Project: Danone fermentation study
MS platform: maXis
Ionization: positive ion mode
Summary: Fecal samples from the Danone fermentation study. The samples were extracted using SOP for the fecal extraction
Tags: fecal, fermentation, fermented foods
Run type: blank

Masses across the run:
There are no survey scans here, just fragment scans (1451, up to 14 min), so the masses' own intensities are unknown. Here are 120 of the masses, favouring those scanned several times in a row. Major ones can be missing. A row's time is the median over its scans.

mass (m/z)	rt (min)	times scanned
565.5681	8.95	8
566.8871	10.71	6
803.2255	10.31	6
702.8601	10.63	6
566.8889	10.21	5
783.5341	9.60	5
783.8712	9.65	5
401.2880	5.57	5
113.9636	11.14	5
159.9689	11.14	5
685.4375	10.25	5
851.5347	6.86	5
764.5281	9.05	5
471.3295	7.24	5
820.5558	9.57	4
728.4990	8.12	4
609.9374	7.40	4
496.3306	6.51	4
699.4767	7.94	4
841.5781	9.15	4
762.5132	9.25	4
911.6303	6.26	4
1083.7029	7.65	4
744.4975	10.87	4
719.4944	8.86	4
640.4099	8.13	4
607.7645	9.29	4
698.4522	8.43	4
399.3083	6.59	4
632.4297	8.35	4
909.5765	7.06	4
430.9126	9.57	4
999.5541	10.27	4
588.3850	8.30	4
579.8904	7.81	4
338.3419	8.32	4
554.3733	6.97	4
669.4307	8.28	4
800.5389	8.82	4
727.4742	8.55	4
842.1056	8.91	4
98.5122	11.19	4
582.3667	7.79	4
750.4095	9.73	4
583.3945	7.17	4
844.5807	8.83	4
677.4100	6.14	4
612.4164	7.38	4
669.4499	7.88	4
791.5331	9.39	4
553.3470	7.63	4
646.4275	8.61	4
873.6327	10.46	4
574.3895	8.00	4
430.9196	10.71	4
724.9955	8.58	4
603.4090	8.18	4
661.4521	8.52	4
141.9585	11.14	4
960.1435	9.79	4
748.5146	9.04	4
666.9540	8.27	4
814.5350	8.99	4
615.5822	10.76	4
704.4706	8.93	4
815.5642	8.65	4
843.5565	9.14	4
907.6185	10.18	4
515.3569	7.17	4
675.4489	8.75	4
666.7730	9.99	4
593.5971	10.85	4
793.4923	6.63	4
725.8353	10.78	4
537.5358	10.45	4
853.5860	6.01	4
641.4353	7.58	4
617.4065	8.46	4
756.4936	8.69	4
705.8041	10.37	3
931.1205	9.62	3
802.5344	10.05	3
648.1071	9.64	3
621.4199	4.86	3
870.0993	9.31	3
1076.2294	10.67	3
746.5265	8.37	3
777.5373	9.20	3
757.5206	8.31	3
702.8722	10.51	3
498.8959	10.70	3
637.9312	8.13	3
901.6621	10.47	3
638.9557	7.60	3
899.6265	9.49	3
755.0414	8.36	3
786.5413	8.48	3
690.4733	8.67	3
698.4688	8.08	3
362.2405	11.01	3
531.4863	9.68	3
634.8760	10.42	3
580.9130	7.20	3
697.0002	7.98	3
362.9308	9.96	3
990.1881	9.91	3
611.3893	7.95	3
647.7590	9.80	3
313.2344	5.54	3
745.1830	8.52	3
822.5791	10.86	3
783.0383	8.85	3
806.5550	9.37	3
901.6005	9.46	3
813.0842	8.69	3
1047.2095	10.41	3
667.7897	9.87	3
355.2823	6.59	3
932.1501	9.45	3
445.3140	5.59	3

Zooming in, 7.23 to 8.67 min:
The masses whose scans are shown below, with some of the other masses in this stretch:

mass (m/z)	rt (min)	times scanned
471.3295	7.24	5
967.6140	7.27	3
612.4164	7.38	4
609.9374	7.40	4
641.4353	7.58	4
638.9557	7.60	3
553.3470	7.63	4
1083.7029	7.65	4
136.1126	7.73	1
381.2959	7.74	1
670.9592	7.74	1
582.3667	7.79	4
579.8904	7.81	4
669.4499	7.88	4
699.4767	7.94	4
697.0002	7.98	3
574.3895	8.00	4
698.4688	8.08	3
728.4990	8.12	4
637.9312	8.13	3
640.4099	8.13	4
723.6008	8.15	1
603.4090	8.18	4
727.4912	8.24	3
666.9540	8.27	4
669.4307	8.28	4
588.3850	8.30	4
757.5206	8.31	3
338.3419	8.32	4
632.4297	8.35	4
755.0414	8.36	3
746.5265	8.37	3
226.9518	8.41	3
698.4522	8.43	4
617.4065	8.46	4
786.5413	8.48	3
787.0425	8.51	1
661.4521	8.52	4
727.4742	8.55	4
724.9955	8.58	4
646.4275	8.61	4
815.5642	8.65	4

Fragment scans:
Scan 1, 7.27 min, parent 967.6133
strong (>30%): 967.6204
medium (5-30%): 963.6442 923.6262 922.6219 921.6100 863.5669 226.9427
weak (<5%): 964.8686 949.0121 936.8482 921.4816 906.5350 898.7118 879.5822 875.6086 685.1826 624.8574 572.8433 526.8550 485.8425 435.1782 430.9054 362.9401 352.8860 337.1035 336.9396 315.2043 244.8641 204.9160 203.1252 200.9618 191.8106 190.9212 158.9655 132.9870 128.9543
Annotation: Mass differences fit CO2 to 923.6262, CH2O2 to 921.6100. Formula: undetermined. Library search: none.

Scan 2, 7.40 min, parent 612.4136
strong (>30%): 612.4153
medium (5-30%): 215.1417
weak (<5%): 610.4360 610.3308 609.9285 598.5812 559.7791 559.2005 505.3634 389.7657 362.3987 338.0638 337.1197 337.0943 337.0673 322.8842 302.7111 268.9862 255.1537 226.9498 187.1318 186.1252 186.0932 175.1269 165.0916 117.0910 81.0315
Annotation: Small ions: 165.0916 C10H13O2+, 117.0910 C6H13O2+. Formula: undetermined. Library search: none.

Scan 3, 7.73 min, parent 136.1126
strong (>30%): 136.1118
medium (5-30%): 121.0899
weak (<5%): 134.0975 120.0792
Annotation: Tentative composition C9H14N+. This scan alone may not settle the call.

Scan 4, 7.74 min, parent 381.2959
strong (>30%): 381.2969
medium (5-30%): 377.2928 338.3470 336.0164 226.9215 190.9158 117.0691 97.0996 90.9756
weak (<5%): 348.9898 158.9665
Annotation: Tentative composition C21H42NaO4+. Another ion of the same compound would help confirm this.

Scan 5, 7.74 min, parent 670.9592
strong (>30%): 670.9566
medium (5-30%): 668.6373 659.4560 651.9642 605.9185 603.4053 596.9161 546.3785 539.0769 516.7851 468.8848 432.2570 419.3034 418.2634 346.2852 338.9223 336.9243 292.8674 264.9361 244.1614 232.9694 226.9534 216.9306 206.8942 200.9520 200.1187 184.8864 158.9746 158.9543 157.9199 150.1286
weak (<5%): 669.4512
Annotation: Likely inorganic or metal-containing ion. Estimated probability 0.65.

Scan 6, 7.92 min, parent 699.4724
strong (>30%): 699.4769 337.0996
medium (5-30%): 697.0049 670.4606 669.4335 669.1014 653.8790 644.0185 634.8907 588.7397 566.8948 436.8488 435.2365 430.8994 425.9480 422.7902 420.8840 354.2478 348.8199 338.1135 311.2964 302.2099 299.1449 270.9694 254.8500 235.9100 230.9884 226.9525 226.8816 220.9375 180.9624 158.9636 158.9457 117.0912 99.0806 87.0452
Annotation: Small ions: 117.0912 C6H13O2+, 99.0806 C6H11O+. Formula: undetermined. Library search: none.

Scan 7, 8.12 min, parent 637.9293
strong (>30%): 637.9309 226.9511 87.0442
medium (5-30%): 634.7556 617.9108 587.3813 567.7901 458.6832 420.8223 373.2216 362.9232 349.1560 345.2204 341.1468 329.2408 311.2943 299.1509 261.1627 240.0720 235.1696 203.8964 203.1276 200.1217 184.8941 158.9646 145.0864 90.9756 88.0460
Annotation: Small ions: 145.0864 C7H13O3+, 87.0442 C4H7O2+. Formula: undetermined. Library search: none.

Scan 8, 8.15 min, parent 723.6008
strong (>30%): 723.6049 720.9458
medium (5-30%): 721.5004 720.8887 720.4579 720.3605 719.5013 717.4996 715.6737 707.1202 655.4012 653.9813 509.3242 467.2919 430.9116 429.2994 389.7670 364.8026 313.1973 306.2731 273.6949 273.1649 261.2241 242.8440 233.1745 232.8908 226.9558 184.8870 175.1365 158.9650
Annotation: Tentative composition C44H80N2NaO4+. Another ion of the same compound would help confirm this. Some main peaks are unassigned, so the spectrum may be mixed.

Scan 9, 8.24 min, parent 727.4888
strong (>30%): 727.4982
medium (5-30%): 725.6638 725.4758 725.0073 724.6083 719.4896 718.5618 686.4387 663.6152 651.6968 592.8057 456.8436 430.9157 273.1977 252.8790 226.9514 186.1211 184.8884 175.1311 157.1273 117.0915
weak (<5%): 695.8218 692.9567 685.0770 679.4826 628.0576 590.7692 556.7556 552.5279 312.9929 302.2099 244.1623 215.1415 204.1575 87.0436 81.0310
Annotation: Mass differences fit CH4S to 679.4826. Small ions: 117.0915 C6H13O2+, 87.0436 C4H7O2+. Formula: undetermined. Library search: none.

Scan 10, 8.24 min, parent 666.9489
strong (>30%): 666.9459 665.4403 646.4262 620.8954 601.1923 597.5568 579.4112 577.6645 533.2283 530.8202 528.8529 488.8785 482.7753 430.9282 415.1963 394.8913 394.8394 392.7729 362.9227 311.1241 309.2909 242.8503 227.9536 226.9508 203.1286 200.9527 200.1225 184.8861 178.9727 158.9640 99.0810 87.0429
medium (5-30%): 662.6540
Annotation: Likely inorganic or metal-containing ion. Estimated probability 0.65.

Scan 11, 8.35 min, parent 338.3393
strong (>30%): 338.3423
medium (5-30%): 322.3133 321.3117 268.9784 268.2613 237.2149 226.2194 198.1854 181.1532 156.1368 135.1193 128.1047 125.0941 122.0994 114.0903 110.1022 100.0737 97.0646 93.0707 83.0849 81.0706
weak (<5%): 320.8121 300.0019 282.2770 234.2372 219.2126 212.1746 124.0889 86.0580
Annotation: The ion is C22H44NO+. This scan alone may not settle the call.

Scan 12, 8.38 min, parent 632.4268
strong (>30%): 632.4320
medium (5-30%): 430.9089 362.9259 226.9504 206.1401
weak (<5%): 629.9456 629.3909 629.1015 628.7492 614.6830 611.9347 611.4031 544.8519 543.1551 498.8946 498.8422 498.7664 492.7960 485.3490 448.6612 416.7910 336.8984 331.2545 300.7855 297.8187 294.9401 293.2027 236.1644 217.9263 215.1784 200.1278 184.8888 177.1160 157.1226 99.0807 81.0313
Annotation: Tentative composition C33H63NO8P+. This scan alone may not settle the call.

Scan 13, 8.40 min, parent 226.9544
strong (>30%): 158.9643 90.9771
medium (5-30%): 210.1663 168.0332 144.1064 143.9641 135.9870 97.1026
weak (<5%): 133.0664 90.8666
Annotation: Likely salt cluster ion. Estimated probability 0.97.

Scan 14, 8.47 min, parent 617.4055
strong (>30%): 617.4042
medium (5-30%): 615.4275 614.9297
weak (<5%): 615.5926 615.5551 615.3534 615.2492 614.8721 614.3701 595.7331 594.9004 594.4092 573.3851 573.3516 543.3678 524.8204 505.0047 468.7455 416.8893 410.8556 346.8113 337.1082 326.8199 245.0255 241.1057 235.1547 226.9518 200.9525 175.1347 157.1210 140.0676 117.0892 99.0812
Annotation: Tentative composition C36H57O8+. This scan alone may not settle the call.

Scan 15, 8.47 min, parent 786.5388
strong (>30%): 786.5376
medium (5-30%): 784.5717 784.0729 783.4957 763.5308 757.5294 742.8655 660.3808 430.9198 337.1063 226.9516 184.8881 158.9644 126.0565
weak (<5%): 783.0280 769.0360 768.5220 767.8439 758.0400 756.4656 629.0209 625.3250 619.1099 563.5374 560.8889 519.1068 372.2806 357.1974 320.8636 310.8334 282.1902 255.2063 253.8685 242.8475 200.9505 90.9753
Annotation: Tentative composition C46H77NO7P+. This scan alone may not settle the call.

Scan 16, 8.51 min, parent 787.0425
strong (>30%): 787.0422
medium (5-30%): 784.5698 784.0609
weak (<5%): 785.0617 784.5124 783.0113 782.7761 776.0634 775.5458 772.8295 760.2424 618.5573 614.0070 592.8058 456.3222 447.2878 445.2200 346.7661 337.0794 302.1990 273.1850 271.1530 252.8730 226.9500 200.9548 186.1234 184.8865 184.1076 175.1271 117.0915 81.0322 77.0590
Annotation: Small ions: 117.0915 C6H13O2+, 77.0590 C3H9O2+. Formula: undetermined. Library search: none.

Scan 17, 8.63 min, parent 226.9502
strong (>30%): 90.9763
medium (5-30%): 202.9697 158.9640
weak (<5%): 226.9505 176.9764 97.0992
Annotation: Likely salt cluster ion. This scan alone may not settle the call. Estimated probability 0.93.

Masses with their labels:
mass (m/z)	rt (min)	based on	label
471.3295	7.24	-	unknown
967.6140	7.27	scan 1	unknown
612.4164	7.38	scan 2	unknown
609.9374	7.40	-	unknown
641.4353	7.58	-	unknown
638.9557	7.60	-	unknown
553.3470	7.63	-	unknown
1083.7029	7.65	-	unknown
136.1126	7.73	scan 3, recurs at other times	tentatively C9H14N+ (perhaps background, or a peak's tail)
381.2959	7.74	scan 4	tentatively C21H42NaO4+
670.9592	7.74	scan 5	probably an inorganic or metal-containing ion
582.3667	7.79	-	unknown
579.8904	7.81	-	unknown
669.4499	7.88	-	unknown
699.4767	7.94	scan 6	unknown
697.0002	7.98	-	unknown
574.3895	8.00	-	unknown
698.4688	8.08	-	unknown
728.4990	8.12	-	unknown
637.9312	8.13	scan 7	unknown
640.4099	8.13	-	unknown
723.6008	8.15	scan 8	tentatively C44H80N2NaO4+ (the spectrum may be mixed)
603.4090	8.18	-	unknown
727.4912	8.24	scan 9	unknown
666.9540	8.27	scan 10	probably an inorganic or metal-containing ion
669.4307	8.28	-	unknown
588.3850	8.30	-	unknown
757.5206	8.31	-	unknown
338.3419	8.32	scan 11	probably C22H44NO+
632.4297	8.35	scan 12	tentatively C33H63NO8P+
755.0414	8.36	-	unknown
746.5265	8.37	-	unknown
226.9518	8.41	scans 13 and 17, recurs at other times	probably a salt cluster ion (perhaps background, or a peak's tail)
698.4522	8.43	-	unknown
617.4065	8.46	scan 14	tentatively C36H57O8+
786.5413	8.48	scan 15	tentatively C46H77NO7P+
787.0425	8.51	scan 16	unknown
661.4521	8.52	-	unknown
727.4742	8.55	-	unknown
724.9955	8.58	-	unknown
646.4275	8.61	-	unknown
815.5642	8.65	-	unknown